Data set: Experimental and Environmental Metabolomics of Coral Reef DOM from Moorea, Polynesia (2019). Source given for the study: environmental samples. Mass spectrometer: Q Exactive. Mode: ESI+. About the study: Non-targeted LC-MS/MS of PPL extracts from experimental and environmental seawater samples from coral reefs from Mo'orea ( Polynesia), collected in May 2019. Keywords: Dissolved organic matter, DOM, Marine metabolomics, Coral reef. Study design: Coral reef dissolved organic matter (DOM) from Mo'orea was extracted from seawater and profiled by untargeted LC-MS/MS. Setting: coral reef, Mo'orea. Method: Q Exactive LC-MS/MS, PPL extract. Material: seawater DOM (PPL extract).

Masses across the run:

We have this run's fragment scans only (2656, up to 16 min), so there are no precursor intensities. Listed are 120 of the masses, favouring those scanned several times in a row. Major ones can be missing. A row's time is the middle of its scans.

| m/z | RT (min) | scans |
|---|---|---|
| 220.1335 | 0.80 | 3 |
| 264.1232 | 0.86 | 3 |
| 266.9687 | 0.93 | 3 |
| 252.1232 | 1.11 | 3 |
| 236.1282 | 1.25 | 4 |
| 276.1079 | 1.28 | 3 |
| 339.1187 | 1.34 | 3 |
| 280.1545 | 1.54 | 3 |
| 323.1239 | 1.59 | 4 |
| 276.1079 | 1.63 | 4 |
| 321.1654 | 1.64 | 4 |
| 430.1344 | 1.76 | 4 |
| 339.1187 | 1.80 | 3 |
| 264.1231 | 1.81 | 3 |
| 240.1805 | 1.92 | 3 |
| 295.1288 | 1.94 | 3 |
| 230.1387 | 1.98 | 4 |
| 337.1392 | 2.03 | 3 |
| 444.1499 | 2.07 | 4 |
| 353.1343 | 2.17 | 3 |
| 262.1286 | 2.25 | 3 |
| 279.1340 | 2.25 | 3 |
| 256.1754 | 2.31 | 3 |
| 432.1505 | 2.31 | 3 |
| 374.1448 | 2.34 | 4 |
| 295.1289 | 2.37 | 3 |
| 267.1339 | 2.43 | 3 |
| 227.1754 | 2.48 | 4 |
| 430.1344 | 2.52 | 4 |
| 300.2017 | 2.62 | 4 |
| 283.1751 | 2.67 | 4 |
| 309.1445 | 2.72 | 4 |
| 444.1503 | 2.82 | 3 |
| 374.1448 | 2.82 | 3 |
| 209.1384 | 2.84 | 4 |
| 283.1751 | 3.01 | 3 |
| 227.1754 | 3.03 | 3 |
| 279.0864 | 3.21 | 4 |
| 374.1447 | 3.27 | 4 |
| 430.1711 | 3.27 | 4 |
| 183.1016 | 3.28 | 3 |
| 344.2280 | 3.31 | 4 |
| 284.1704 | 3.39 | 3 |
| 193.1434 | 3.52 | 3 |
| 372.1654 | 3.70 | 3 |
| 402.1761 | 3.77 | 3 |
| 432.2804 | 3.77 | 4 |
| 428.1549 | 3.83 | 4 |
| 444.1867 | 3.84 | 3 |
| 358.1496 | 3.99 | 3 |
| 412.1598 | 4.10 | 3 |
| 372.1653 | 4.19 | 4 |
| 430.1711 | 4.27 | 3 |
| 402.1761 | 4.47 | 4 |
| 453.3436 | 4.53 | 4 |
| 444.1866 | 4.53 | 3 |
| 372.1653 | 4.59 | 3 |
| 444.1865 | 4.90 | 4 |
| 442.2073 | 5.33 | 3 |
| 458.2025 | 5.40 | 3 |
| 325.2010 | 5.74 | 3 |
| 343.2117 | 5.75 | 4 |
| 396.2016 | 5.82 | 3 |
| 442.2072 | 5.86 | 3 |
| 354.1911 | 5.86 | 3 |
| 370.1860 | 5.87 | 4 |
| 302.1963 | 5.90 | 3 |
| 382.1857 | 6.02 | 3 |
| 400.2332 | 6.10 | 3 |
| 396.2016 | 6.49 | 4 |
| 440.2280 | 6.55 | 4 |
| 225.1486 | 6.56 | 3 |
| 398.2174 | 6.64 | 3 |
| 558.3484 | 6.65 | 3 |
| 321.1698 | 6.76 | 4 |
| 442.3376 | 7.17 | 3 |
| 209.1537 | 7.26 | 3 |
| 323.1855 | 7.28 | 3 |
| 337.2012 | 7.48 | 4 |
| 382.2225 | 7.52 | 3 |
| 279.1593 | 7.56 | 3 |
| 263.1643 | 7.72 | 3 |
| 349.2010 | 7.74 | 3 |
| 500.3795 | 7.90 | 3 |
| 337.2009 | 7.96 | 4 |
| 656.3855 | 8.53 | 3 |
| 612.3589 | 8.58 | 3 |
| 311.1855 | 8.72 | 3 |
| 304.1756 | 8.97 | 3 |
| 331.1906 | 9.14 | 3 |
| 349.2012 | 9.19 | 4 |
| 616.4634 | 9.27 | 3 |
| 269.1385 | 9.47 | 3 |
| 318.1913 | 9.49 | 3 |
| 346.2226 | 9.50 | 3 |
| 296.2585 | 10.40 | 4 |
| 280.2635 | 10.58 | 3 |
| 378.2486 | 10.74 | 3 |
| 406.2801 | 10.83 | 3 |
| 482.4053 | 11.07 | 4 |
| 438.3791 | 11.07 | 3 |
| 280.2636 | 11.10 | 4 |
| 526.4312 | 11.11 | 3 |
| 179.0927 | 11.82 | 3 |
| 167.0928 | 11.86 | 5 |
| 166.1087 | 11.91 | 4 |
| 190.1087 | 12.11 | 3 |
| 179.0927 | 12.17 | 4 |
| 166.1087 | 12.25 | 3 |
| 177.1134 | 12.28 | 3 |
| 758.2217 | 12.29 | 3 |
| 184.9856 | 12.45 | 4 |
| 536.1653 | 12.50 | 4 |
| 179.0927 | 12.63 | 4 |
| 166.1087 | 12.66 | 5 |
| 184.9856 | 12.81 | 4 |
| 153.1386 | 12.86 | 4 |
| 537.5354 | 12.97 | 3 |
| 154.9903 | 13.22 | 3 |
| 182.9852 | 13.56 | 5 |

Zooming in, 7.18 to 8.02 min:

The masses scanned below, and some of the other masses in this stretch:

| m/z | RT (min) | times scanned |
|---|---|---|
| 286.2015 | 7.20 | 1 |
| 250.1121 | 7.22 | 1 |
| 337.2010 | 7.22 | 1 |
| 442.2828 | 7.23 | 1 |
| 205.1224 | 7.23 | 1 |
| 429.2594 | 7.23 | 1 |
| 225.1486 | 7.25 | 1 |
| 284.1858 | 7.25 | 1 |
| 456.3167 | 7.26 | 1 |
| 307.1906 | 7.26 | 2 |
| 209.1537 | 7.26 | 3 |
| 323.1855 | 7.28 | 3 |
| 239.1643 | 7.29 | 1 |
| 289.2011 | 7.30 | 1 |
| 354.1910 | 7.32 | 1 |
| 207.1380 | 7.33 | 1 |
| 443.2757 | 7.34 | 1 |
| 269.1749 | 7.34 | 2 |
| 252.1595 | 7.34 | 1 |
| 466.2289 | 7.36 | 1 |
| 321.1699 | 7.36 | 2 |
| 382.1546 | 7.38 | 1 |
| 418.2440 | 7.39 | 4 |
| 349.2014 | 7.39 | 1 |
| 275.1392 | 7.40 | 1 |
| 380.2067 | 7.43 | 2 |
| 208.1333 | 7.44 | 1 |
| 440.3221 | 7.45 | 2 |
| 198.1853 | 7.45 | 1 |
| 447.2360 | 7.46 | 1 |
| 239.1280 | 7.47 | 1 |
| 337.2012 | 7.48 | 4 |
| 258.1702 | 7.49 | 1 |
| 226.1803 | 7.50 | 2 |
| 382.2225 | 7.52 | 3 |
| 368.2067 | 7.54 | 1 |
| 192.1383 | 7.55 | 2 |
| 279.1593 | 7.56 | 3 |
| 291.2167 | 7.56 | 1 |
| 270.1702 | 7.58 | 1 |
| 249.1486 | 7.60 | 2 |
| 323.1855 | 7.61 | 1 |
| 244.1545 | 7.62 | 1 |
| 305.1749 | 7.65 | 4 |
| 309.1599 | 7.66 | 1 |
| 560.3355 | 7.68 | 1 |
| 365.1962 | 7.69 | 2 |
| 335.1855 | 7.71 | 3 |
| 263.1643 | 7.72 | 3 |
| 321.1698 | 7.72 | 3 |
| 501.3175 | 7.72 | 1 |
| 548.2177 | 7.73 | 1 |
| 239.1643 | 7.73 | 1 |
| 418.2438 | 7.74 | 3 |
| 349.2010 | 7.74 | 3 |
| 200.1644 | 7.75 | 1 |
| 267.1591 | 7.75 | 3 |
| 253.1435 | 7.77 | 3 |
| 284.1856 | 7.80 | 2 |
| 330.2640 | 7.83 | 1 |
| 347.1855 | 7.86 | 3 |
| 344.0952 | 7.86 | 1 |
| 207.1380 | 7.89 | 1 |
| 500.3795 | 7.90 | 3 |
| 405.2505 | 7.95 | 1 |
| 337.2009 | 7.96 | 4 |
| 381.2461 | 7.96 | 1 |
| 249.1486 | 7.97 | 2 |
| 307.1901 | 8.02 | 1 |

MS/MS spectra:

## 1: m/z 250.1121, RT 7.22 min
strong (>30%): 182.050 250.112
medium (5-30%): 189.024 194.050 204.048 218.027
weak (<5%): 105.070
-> Tentatively N-(3-methylbut-2-enyl)-2-methylsulfanyl-7H-purin-6-amine, CSc1nc(NCC=C(C)C)c2[nH]cnc2n1 (C11H15N5S, [M+H]+).
Chance of each structure for C11H15N5S [M+H]+: N-(3-methylbut-2-enyl)-2-methylsulfanyl-7H-purin-6-amine, CSc1nc(NCC=C(C)C)c2[nH]cnc2n1 60% | not listed 40%
Peak formulas, by exact mass: m/z 250.112 C11H16N5S+ (precursor) | m/z 194.050 C7H8N5S+ (loss of C4H8) | m/z 182.050 C6H8N5S+ (loss of C5H8) | m/z 105.070 C8H9+ (loss of C3H7N5S)

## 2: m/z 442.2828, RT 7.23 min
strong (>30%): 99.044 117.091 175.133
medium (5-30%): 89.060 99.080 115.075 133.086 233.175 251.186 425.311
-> Fragments with one fitting formula: 133.086 C6H13O3+, 117.091 C6H13O2+, 115.075 C6H11O2+, 99.080 C6H11O+, 99.044 C5H7O2+, 89.060 C4H9O2+. Possible markers: 89.060 (polyethylene glycol unit).

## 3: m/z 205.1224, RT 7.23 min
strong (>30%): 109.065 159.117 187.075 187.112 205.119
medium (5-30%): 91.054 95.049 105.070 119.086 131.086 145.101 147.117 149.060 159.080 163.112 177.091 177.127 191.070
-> The ion is C13H17O2+.
Peak formulas, by exact mass: m/z 187.112 C13H15O+ (loss of H2O) | m/z 177.127 C12H17O+ (loss of CO) | m/z 177.091 C11H13O2+ (loss of C2H4) | m/z 163.112 C11H15O+ (loss of C2H2O) | m/z 159.117 C12H15+ (loss of CH2O2) | m/z 159.080 C11H11O+ (loss of C2H6O) | m/z 149.060 C9H9O2+ (loss of C4H8) | m/z 147.117 C11H15+ (loss of C2H2O2) | m/z 145.101 C11H13+ (loss of C2H4O2) | m/z 131.086 C10H11+ (loss of C3H6O2) | m/z 119.086 C9H11+ (loss of C4H6O2) | m/z 109.065 C7H9O+ (loss of C6H8O) | m/z 105.070 C8H9+ (loss of C5H8O2) | m/z 95.049 C6H7O+ (loss of C7H10O) | m/z 91.054 C7H7+ (loss of C6H10O2)

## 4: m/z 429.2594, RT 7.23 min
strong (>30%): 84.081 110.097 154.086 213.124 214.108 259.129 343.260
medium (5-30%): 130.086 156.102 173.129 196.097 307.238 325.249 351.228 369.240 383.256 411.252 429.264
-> Ion C21H37N2O7+, likely [M+H]+ of C21H36N2O7; structure open. Likely class: Carboxylic acids and derivatives.
Peak formulas, by exact mass: m/z 429.264 C21H37N2O7+ (precursor) | m/z 369.240 C19H33N2O5+ (loss of C2H4O2) | m/z 351.228 C19H31N2O4+ (loss of C2H6O3) | m/z 343.260 C18H35N2O4+ (loss of C3H2O3) | m/z 325.249 C18H33N2O3+ (loss of C3H4O4) | m/z 307.238 C18H31N2O2+ (loss of C3H6O5) | m/z 259.129 C11H19N2O5+ (loss of C10H18O2) | m/z 214.108 C10H16NO4+ | m/z 213.124 C10H17N2O3+ | m/z 196.097 C10H14NO3+ | m/z 173.129 C8H17N2O2+ | m/z 156.102 C8H14NO2+ | m/z 154.086 C8H12NO2+ | m/z 130.086 C6H12NO2+ | m/z 110.097 C7H12N+ | m/z 84.081 C5H10N+

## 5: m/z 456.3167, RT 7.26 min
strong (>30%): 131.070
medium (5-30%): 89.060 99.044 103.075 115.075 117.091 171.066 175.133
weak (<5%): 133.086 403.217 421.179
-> Ion C21H46NO9+, likely [M+NH4]+ of C21H42O9; structure open. Likely class: Organooxygen compounds.
Chance of each structure for C21H42O9 [M+NH4]+: CC(O)COC(C)COC(C)COC(C)COC(C)COC(C)COC(C)C(=O)O (in silico) 19% | CC(O)COC(C)COC(C)COC(C)COC(C)COC(C)COCCC(=O)O 8% | not listed 73%
Peak formulas, by exact mass: m/z 175.133 C9H19O3+ | m/z 171.066 C8H11O4+ | m/z 133.086 C6H13O3+ | m/z 131.070 C6H11O3+ | m/z 117.091 C6H13O2+ | m/z 115.075 C6H11O2+ | m/z 103.075 C5H11O2+ | m/z 99.044 C5H7O2+ | m/z 89.060 C4H9O2+

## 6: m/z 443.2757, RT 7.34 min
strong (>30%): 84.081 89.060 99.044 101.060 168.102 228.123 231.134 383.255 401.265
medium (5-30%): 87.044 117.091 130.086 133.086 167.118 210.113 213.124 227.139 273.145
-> Ion C22H39N2O7+, likely [M+H]+ of C22H38N2O7; structure open. Likely class: Carboxylic acids and derivatives.
Peak formulas, by exact mass: m/z 401.265 C20H37N2O6+ (loss of C2H2O) | m/z 383.255 C20H35N2O5+ (loss of C2H4O2) | m/z 273.145 C12H21N2O5+ (loss of C10H18O2) | m/z 231.134 C10H19N2O4+ | m/z 228.123 C11H18NO4+ | m/z 227.139 C11H19N2O3+ | m/z 213.124 C10H17N2O3+ | m/z 210.113 C11H16NO3+ | m/z 168.102 C9H14NO2+ | m/z 167.118 C9H15N2O+ | m/z 133.086 C6H13O3+ | m/z 130.086 C6H12NO2+ | m/z 117.091 C6H13O2+ | m/z 101.060 C5H9O2+ | m/z 99.044 C5H7O2+ | m/z 89.060 C4H9O2+ | m/z 87.044 C4H7O2+ | m/z 84.081 C5H10N+

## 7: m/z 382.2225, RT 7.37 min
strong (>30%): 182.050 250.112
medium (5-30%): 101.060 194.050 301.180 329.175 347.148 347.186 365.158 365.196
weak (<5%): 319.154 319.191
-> Ion formula probably C20H32NO6+. Much of the strong signal is not assigned to this ion.

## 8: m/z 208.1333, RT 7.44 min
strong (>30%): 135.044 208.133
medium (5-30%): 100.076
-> The ion is C12H18NO2+. Likely class: Benzene and substituted derivatives.
Peak formulas, by exact mass: m/z 208.133 C12H18NO2+ (precursor) | m/z 135.044 C8H7O2+ (loss of C4H11N) | m/z 100.076 C5H10NO+ (loss of C7H8O)

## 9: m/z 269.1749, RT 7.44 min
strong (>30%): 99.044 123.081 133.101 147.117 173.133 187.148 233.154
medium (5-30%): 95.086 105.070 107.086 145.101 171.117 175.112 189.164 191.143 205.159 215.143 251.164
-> Ion C15H25O4+, likely [M+H]+ of C15H24O4; structure open.
Peak formulas, by exact mass: m/z 251.164 C15H23O3+ (loss of H2O) | m/z 233.154 C15H21O2+ (loss of 2 H2O) | m/z 215.143 C15H19O+ (loss of 3 H2O) | m/z 205.159 C14H21O+ (loss of CH2O2 + H2O) | m/z 191.143 C13H19O+ (loss of C2H6O3) | m/z 189.164 C14H21+ (loss of CH4O4) | m/z 187.148 C14H19+ | m/z 175.112 C12H15O+ | m/z 173.133 C13H17+ | m/z 171.117 C13H15+ | m/z 147.117 C11H15+ (loss of C4H10O4) | m/z 145.101 C11H13+ | m/z 133.101 C10H13+ (loss of C5H12O4) | m/z 123.081 C8H11O+ (loss of C7H14O3) | m/z 107.086 C8H11+ (loss of C7H14O4) | m/z 105.070 C8H9+ (loss of C7H16O4) | m/z 99.044 C5H7O2+ (loss of C10H18O2) | m/z 95.086 C7H11+ (loss of C8H14O4)

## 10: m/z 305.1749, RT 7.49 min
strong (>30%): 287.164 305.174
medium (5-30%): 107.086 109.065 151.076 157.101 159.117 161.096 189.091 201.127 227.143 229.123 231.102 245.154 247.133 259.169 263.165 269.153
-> The ion is C18H25O4+.
Peak formulas, by exact mass: m/z 305.174 C18H25O4+ (precursor) | m/z 287.164 C18H23O3+ (loss of H2O) | m/z 269.153 C18H21O2+ (loss of 2 H2O) | m/z 263.165 C16H23O3+ (loss of C2H2O) | m/z 259.169 C17H23O2+ (loss of CH2O2) | m/z 247.133 C15H19O3+ (loss of C3H6O) | m/z 245.154 C16H21O2+ (loss of C2H4O2) | m/z 231.102 C14H15O3+ (loss of C4H10O) | m/z 229.123 C15H17O2+ (loss of C3H8O2) | m/z 227.143 C16H19O+ (loss of C2H6O3) | m/z 201.127 C14H17O+ (loss of C4H8O3) | m/z 189.091 C12H13O2+ (loss of C6H12O2) | m/z 161.096 C11H13O+ (loss of C7H12O3) | m/z 159.117 C12H15+ (loss of C6H10O4) | m/z 157.101 C12H13+ (loss of C6H12O4) | m/z 151.076 C9H11O2+ (loss of C9H14O2) | m/z 109.065 C7H9O+ (loss of C11H16O3) | m/z 107.086 C8H11+ (loss of C10H14O4)

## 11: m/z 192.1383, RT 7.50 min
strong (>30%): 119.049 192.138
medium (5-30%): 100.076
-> DEET, CCN(CC)C(=O)c1cccc(C)c1; C12H17NO, [M+H]+. No standard was run. Likely class: Benzene and substituted derivatives.
Chance of each structure for C12H17NO [M+H]+: DEET, CCN(CC)C(=O)c1cccc(C)c1 94% | not listed 6%
Peak formulas, by exact mass: m/z 192.138 C12H18NO+ (precursor) | m/z 119.049 C8H7O+ (piece *C(=O)c1cccc(C)c1) | m/z 100.076 C5H10NO+ (piece *C(=O)N(CC)CC)

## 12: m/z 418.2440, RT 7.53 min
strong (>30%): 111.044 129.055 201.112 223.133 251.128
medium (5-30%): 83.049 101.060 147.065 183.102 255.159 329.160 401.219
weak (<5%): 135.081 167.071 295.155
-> The ion is C20H36NO8+.
Peak formulas, by exact mass: m/z 329.160 C16H25O7+ (loss of C4H11NO) | m/z 255.159 C14H23O4+ (loss of C6H13NO4) | m/z 223.133 C13H19O3+ (loss of C7H17NO5) | m/z 201.112 C10H17O4+ | m/z 183.102 C10H15O3+ | m/z 167.071 C9H11O3+ | m/z 147.065 C6H11O4+ | m/z 135.081 C9H11O+ | m/z 129.055 C6H9O3+ | m/z 111.044 C6H7O2+ | m/z 101.060 C5H9O2+ | m/z 83.049 C5H7O+

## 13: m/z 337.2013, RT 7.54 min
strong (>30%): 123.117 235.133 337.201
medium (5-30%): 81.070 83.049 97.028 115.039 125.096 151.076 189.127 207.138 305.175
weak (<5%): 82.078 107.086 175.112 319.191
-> The ion is C19H29O5+.
Peak formulas, by exact mass: m/z 337.201 C19H29O5+ (precursor) | m/z 319.191 C19H27O4+ (loss of H2O) | m/z 305.175 C18H25O4+ (loss of CH4O) | m/z 235.133 C14H19O3+ (loss of C5H10O2) | m/z 207.138 C13H19O2+ (loss of C6H10O3) | m/z 189.127 C13H17O+ (loss of C6H12O4) | m/z 175.112 C12H15O+ (loss of C7H14O4) | m/z 151.076 C9H11O2+ (loss of C10H18O3) | m/z 125.096 C8H13O+ | m/z 123.117 C9H15+ | m/z 115.039 C5H7O3+ | m/z 107.086 C8H11+ | m/z 97.028 C5H5O2+ | m/z 83.049 C5H7O+ | m/z 81.070 C6H9+

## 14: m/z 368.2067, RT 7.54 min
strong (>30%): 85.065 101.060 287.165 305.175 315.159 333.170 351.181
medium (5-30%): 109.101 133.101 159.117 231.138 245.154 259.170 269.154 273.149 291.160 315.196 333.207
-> Ion C19H30NO6+, likely [M+NH4]+ of C19H26O6; structure open.
Peak formulas, by exact mass: m/z 351.181 C19H27O6+ (loss of NH3) | m/z 333.170 C19H25O5+ (loss of H2O + NH3) | m/z 315.159 C19H23O4+ (loss of 2 H2O + NH3) | m/z 305.175 C18H25O4+ (loss of CH5NO2) | m/z 291.160 C17H23O4+ (loss of C2H7NO2) | m/z 287.165 C18H23O3+ | m/z 273.149 C17H21O3+ | m/z 269.154 C18H21O2+ | m/z 259.170 C17H23O2+ (loss of C2H7NO4) | m/z 245.154 C16H21O2+ (loss of C3H9NO4) | m/z 231.138 C15H19O2+ (loss of C4H11NO4) | m/z 159.117 C12H15+ | m/z 133.101 C10H13+ | m/z 109.101 C8H13+ | m/z 101.060 C5H9O2+ | m/z 85.065 C5H9O+

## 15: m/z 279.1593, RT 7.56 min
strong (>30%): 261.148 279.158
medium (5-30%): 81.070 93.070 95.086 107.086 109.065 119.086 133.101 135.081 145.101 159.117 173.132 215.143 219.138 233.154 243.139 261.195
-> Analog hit: artemisinin | CC1CCC2C(C)C(=O)OC3OC4(C)CCC1C32OO4 | [M+H-H2O]+ | delta +14.0157 | +CH2. That gives C16H23O4+. The link is tentative.
Peak formulas, by exact mass: m/z 279.158 C16H23O4+ (precursor) | m/z 261.148 C16H21O3+ (loss of H2O) | m/z 243.139 C16H19O2+ (loss of 2 H2O) | m/z 233.154 C15H21O2+ (loss of CH2O2) | m/z 219.138 C14H19O2+ (loss of C2H4O2) | m/z 215.143 C15H19O+ (loss of CH2O2 + H2O) | m/z 173.132 C13H17+ (loss of C3H6O4) | m/z 159.117 C12H15+ (loss of C4H8O4) | m/z 145.101 C11H13+ (loss of C5H10O4) | m/z 135.081 C9H11O+ (loss of C7H12O3) | m/z 133.101 C10H13+ (loss of C6H10O4) | m/z 119.086 C9H11+ (loss of C7H12O4) | m/z 109.065 C7H9O+ (loss of C9H14O3) | m/z 107.086 C8H11+ (loss of C8H12O4) | m/z 95.086 C7H11+ (loss of C9H12O4) | m/z 93.070 C7H9+ (loss of C9H14O4) | m/z 81.070 C6H9+ (loss of C10H14O4)

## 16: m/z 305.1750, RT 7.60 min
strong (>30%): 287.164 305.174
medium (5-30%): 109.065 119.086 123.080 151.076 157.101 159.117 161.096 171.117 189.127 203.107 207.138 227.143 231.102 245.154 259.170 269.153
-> The ion is C18H25O4+.
Peak formulas, by exact mass: m/z 305.174 C18H25O4+ (precursor) | m/z 287.164 C18H23O3+ (loss of H2O) | m/z 269.153 C18H21O2+ (loss of 2 H2O) | m/z 259.170 C17H23O2+ (loss of CH2O2) | m/z 245.154 C16H21O2+ (loss of C2H4O2) | m/z 231.102 C14H15O3+ (loss of C4H10O) | m/z 227.143 C16H19O+ (loss of C2H6O3) | m/z 207.138 C13H19O2+ (loss of C5H6O2) | m/z 203.107 C13H15O2+ (loss of C5H10O2) | m/z 189.127 C13H17O+ (loss of C5H8O3) | m/z 171.117 C13H15+ (loss of C5H10O4) | m/z 161.096 C11H13O+ (loss of C7H12O3) | m/z 159.117 C12H15+ (loss of C6H10O4) | m/z 157.101 C12H13+ (loss of C6H12O4) | m/z 151.076 C9H11O2+ (loss of C9H14O2) | m/z 123.080 C8H11O+ (loss of C10H14O3) | m/z 119.086 C9H11+ (loss of C9H14O4) | m/z 109.065 C7H9O+ (loss of C11H16O3)

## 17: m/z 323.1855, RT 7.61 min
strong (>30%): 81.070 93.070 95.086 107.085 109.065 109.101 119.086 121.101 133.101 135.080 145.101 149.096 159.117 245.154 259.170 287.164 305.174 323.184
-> Ion C18H27O5+, likely [M+H]+ of C18H26O5; structure open.
Peak formulas, by exact mass: m/z 323.184 C18H27O5+ (precursor) | m/z 305.174 C18H25O4+ (loss of H2O) | m/z 287.164 C18H23O3+ (loss of 2 H2O) | m/z 259.170 C17H23O2+ (loss of CH2O2 + H2O) | m/z 245.154 C16H21O2+ (loss of C2H6O3) | m/z 159.117 C12H15+ (loss of C6H12O5) | m/z 149.096 C10H13O+ (loss of C8H14O4) | m/z 145.101 C11H13+ (loss of C7H14O5) | m/z 135.080 C9H11O+ (loss of C9H16O4) | m/z 133.101 C10H13+ (loss of C8H14O5) | m/z 121.101 C9H13+ | m/z 119.086 C9H11+ | m/z 109.101 C8H13+ | m/z 109.065 C7H9O+ | m/z 107.085 C8H11+ | m/z 95.086 C7H11+ | m/z 93.070 C7H9+ | m/z 81.070 C6H9+

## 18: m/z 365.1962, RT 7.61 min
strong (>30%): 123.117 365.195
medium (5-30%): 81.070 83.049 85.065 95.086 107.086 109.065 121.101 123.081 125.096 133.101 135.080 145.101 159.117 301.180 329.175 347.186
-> The ion is C20H29O6+.
Peak formulas, by exact mass: m/z 365.195 C20H29O6+ (precursor) | m/z 347.186 C20H27O5+ (loss of H2O) | m/z 329.175 C20H25O4+ (loss of 2 H2O) | m/z 301.180 C19H25O3+ (loss of CH2O2 + H2O) | m/z 159.117 C12H15+ | m/z 145.101 C11H13+ | m/z 135.080 C9H11O+ | m/z 133.101 C10H13+ | m/z 125.096 C8H13O+ | m/z 123.117 C9H15+ | m/z 123.081 C8H11O+ | m/z 121.101 C9H13+ | m/z 109.065 C7H9O+ | m/z 107.086 C8H11+ | m/z 95.086 C7H11+ | m/z 85.065 C5H9O+ | m/z 83.049 C5H7O+ | m/z 81.070 C6H9+

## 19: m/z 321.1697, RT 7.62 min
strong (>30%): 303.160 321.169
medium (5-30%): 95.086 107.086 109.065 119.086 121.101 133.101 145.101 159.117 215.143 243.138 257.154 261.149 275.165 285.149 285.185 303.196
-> Ion C18H25O5+, likely [M+H]+ of C18H24O5; structure open.
Peak formulas, by exact mass: m/z 321.169 C18H25O5+ (precursor) | m/z 303.160 C18H23O4+ (loss of H2O) | m/z 285.149 C18H21O3+ (loss of 2 H2O) | m/z 275.165 C17H23O3+ (loss of CH2O2) | m/z 261.149 C16H21O3+ (loss of C2H4O2) | m/z 257.154 C17H21O2+ (loss of CH2O2 + H2O) | m/z 243.138 C16H19O2+ (loss of C2H6O3) | m/z 215.143 C15H19O+ (loss of C3H6O4) | m/z 159.117 C12H15+ (loss of C6H10O5) | m/z 145.101 C11H13+ (loss of C7H12O5) | m/z 133.101 C10H13+ (loss of C8H12O5) | m/z 121.101 C9H13+ | m/z 119.086 C9H11+ | m/z 109.065 C7H9O+ | m/z 107.086 C8H11+ | m/z 95.086 C7H11+

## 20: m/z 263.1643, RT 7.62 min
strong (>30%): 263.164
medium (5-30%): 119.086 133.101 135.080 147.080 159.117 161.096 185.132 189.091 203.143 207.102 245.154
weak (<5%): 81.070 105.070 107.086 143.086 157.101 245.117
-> The ion is C16H23O3+.
Peak formulas, by exact mass: m/z 263.164 C16H23O3+ (precursor) | m/z 245.154 C16H21O2+ (loss of H2O) | m/z 207.102 C12H15O3+ (loss of C4H8) | m/z 203.143 C14H19O+ (loss of C2H4O2) | m/z 189.091 C12H13O2+ (loss of C4H10O) | m/z 185.132 C14H17+ (loss of C2H6O3) | m/z 161.096 C11H13O+ (loss of C5H10O2) | m/z 159.117 C12H15+ (loss of C4H8O3) | m/z 157.101 C12H13+ (loss of C4H10O3) | m/z 147.080 C10H11O+ (loss of C6H12O2) | m/z 143.086 C11H11+ (loss of C5H12O3) | m/z 135.080 C9H11O+ (loss of C7H12O2) | m/z 133.101 C10H13+ (loss of C6H10O3) | m/z 119.086 C9H11+ (loss of C7H12O3) | m/z 107.086 C8H11+ (loss of C8H12O3) | m/z 105.070 C8H9+ (loss of C8H14O3) | m/z 81.070 C6H9+ (loss of C10H14O3)

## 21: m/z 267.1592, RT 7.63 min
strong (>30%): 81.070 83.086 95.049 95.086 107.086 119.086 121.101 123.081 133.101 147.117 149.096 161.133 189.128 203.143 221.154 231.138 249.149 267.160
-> The ion is C15H23O4+.
Peak formulas, by exact mass: m/z 267.160 C15H23O4+ (precursor) | m/z 249.149 C15H21O3+ (loss of H2O) | m/z 231.138 C15H19O2+ (loss of 2 H2O) | m/z 221.154 C14H21O2+ (loss of CH2O2) | m/z 203.143 C14H19O+ (loss of CH2O2 + H2O) | m/z 189.128 C13H17O+ (loss of C2H6O3) | m/z 161.133 C12H17+ (loss of C3H6O4) | m/z 149.096 C10H13O+ (loss of C5H10O3) | m/z 147.117 C11H15+ (loss of C4H8O4) | m/z 133.101 C10H13+ (loss of C5H10O4) | m/z 123.081 C8H11O+ (loss of C7H12O3) | m/z 121.101 C9H13+ (loss of C6H10O4) | m/z 119.086 C9H11+ (loss of C6H12O4) | m/z 107.086 C8H11+ (loss of C7H12O4) | m/z 95.086 C7H11+ (loss of C8H12O4) | m/z 95.049 C6H7O+ (loss of C9H16O3) | m/z 83.086 C6H11+ (loss of C9H12O4) | m/z 81.070 C6H9+ (loss of C9H14O4)

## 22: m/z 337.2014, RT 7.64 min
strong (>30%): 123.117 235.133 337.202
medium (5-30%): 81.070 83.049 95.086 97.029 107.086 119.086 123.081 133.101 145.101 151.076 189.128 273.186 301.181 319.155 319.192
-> The ion is C19H29O5+.
Peak formulas, by exact mass: m/z 337.202 C19H29O5+ (precursor) | m/z 301.181 C19H25O3+ (loss of 2 H2O) | m/z 273.186 C18H25O2+ (loss of CH2O2 + H2O) | m/z 235.133 C14H19O3+ (loss of C5H10O2) | m/z 189.128 C13H17O+ (loss of C6H12O4) | m/z 151.076 C9H11O2+ (loss of C10H18O3) | m/z 145.101 C11H13+ (loss of C8H16O5) | m/z 133.101 C10H13+ | m/z 123.117 C9H15+ | m/z 123.081 C8H11O+ | m/z 119.086 C9H11+ | m/z 107.086 C8H11+ | m/z 97.029 C5H5O2+ | m/z 95.086 C7H11+ | m/z 83.049 C5H7O+ | m/z 81.070 C6H9+

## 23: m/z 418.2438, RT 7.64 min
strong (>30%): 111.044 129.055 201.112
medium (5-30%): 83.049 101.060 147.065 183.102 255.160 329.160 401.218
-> The ion is C20H36NO8+.
Peak formulas, by exact mass: m/z 401.218 C20H33O8+ (loss of NH3) | m/z 329.160 C16H25O7+ (loss of C4H11NO) | m/z 255.160 C14H23O4+ (loss of C6H13NO4) | m/z 201.112 C10H17O4+ | m/z 183.102 C10H15O3+ | m/z 147.065 C6H11O4+ | m/z 129.055 C6H9O3+ | m/z 111.044 C6H7O2+ | m/z 101.060 C5H9O2+ | m/z 83.049 C5H7O+

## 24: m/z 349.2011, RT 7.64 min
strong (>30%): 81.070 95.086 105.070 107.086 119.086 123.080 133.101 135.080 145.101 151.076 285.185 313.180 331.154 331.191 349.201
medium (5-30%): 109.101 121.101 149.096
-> The ion is C20H29O5+.
Peak formulas, by exact mass: m/z 349.201 C20H29O5+ (precursor) | m/z 331.191 C20H27O4+ (loss of H2O) | m/z 313.180 C20H25O3+ (loss of 2 H2O) | m/z 285.185 C19H25O2+ (loss of CH2O2 + H2O) | m/z 151.076 C9H11O2+ (loss of C11H18O3) | m/z 149.096 C10H13O+ | m/z 145.101 C11H13+ | m/z 135.080 C9H11O+ | m/z 133.101 C10H13+ | m/z 123.080 C8H11O+ | m/z 121.101 C9H13+ | m/z 119.086 C9H11+ | m/z 109.101 C8H13+ | m/z 107.086 C8H11+ | m/z 105.070 C8H9+ | m/z 95.086 C7H11+ | m/z 81.070 C6H9+

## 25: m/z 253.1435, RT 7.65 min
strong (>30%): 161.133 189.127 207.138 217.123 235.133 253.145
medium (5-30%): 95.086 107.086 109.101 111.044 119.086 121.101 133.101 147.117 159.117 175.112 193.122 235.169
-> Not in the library, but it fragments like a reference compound (CC(C(=O)O)=C1CCC2(C)CCC(O)C(C)C2C1=O) offset by -14.0157 = -CH2. So [M+H]+ of C14H20O4. The scaffold is a hypothesis.
Peak formulas, by exact mass: m/z 253.145 C14H21O4+ (precursor) | m/z 235.133 C14H19O3+ (loss of H2O) | m/z 217.123 C14H17O2+ (loss of 2 H2O) | m/z 207.138 C13H19O2+ (loss of CH2O2) | m/z 193.122 C12H17O2+ (loss of C2H4O2) | m/z 189.127 C13H17O+ (loss of CH2O2 + H2O) | m/z 175.112 C12H15O+ (loss of C2H6O3) | m/z 161.133 C12H17+ (loss of C2H4O4) | m/z 159.117 C12H15+ (loss of C2H6O4) | m/z 147.117 C11H15+ (loss of C3H6O4) | m/z 133.101 C10H13+ (loss of C4H8O4) | m/z 121.101 C9H13+ (loss of C5H8O4) | m/z 119.086 C9H11+ (loss of C5H10O4) | m/z 109.101 C8H13+ (loss of C6H8O4) | m/z 107.086 C8H11+ (loss of C6H10O4) | m/z 95.086 C7H11+ (loss of C7H10O4)

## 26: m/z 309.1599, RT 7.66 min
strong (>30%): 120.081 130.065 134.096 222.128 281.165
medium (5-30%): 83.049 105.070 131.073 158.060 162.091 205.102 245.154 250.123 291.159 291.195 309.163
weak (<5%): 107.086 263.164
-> Ion C19H21N2O2+, likely [M+H]+ of C19H20N2O2; structure open.
Peak formulas, by exact mass: m/z 309.163 C19H21N2O2+ (precursor) | m/z 281.165 C18H21N2O+ (loss of CO) | m/z 250.123 C17H16NO+ (loss of C2H5NO) | m/z 222.128 C16H16N+ (loss of C3H5NO2) | m/z 205.102 C16H13+ (loss of C3H8N2O2) | m/z 162.091 C10H12NO+ (loss of C9H9NO) | m/z 158.060 C10H8NO+ (loss of C9H13NO) | m/z 134.096 C9H12N+ (loss of C10H9NO2) | m/z 130.065 C9H8N+ (loss of C10H13NO2) | m/z 120.081 C8H10N+ (loss of C11H11NO2) | m/z 107.086 C8H11+ | m/z 105.070 C8H9+ | m/z 83.049 C5H7O+

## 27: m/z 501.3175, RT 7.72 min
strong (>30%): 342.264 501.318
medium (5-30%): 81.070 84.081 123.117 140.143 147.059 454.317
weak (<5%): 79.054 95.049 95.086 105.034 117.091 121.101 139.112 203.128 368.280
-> Ranked ion formulas (unconfirmed): C25H45N2O8+ 0.59. If C25H45N2O8+: assigned product ions: 368.280 C21H38NO4+, 342.264 C19H36NO4+, 203.128 C10H19O4+, 140.143 C9H18N+, 139.112 C9H15O+, 123.117 C9H15+, 121.101 C9H13+, 117.091 C6H13O2+, 105.034 C7H5O+, 95.086 C7H11+, 95.049 C6H7O+, 84.081 C5H10N+, 81.070 C6H9+, 79.054 C6H7+.

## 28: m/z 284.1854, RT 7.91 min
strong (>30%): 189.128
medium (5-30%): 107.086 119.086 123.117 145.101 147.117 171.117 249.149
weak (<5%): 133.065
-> The ion is C15H26NO4+.
Peak formulas, by exact mass: m/z 249.149 C15H21O3+ (loss of H2O + NH3) | m/z 189.128 C13H17O+ | m/z 171.117 C13H15+ | m/z 147.117 C11H15+ (loss of C4H11NO4) | m/z 145.101 C11H13+ | m/z 133.065 C9H9O+ | m/z 123.117 C9H15+ (loss of C6H11NO4) | m/z 119.086 C9H11+ (loss of C6H15NO4) | m/z 107.086 C8H11+ (loss of C7H15NO4)

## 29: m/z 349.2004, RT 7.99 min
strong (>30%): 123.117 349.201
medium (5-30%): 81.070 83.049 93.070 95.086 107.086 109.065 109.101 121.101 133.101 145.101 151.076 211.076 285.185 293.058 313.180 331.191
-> The ion is C20H29O5+.
Peak formulas, by exact mass: m/z 349.201 C20H29O5+ (precursor) | m/z 331.191 C20H27O4+ (loss of H2O) | m/z 313.180 C20H25O3+ (loss of 2 H2O) | m/z 285.185 C19H25O2+ (loss of CH2O2 + H2O) | m/z 151.076 C9H11O2+ (loss of C11H18O3) | m/z 145.101 C11H13+ | m/z 133.101 C10H13+ | m/z 123.117 C9H15+ | m/z 121.101 C9H13+ | m/z 109.101 C8H13+ | m/z 109.065 C7H9O+ | m/z 107.086 C8H11+ | m/z 95.086 C7H11+ | m/z 93.070 C7H9+ | m/z 83.049 C5H7O+ | m/z 81.070 C6H9+

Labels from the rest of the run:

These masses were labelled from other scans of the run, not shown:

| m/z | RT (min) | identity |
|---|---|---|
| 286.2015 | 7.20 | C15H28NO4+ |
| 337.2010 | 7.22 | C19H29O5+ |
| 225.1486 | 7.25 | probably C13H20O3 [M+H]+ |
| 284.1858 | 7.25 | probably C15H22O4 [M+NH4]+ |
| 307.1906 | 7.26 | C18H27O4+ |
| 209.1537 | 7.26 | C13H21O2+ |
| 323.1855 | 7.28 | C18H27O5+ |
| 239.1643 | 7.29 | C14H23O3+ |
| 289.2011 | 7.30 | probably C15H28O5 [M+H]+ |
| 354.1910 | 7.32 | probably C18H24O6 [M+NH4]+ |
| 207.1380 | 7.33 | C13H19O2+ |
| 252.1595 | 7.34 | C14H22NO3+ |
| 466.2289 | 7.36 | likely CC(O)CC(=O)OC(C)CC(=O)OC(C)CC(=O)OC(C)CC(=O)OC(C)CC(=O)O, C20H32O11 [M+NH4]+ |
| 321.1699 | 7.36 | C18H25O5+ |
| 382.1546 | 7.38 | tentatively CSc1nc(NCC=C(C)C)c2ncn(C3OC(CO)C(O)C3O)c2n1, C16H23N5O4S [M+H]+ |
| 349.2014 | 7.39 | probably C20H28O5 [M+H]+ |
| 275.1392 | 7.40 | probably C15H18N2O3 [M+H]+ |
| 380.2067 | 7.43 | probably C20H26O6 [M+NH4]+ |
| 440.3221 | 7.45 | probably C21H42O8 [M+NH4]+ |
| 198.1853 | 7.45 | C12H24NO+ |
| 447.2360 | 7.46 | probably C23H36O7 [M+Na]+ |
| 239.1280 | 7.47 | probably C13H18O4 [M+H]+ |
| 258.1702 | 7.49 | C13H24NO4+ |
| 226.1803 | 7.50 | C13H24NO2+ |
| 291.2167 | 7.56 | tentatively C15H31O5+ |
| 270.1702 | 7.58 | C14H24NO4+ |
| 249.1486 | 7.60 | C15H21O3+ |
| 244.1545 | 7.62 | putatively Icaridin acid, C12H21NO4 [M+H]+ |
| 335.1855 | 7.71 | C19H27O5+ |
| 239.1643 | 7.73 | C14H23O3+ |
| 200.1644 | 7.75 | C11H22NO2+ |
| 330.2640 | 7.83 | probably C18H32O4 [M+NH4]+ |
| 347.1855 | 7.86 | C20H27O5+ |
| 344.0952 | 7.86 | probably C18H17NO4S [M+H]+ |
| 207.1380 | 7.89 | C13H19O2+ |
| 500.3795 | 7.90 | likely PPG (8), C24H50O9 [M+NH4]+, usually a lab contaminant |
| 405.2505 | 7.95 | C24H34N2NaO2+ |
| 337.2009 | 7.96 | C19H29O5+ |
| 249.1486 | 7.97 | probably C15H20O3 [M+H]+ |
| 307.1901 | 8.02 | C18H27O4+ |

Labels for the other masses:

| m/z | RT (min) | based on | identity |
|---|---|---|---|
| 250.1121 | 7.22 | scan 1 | tentatively N-(3-methylbut-2-enyl)-2-methylsulfanyl-7H-purin-6-amine, C11H15N5S [M+H]+ |
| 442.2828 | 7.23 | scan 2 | not assigned |
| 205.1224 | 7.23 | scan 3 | C13H17O2+ |
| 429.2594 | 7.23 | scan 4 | probably C21H36N2O7 [M+H]+ |
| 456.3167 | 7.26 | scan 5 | probably C21H42O9 [M+NH4]+ |
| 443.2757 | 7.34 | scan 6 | probably C22H38N2O7 [M+H]+ |
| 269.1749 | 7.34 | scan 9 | probably C15H24O4 [M+H]+ |
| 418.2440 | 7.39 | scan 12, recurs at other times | C20H36NO8+ (perhaps background, or a peak's tail) |
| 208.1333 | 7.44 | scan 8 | C12H18NO2+ |
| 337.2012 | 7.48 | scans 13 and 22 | C19H29O5+ |
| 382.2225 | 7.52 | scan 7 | tentatively C20H32NO6+ (the spectrum may be mixed) |
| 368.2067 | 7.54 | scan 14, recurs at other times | probably C19H26O6 [M+NH4]+ (perhaps background, or a peak's tail) |
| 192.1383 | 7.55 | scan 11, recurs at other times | DEET, C12H17NO [M+H]+ (perhaps background, or a peak's tail) |
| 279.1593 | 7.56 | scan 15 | C16H23O4+ |
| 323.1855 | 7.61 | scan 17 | probably C18H26O5 [M+H]+ |
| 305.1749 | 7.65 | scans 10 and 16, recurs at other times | C18H25O4+ (perhaps background, or a peak's tail) |
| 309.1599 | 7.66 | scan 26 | probably C19H20N2O2 [M+H]+ |
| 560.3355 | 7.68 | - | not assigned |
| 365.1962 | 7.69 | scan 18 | C20H29O6+ |
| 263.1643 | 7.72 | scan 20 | C16H23O3+ |
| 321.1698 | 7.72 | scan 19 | probably C18H24O5 [M+H]+ |
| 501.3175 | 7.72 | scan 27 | not assigned |
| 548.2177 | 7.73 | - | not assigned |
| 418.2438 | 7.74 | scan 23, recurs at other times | C20H36NO8+ (perhaps background, or a peak's tail) |
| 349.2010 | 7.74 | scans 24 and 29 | C20H29O5+ |
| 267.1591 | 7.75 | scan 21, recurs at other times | C15H23O4+ (perhaps background, or a peak's tail) |
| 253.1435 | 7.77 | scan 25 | probably C14H20O4 [M+H]+ |
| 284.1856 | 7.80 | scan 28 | C15H26NO4+ |
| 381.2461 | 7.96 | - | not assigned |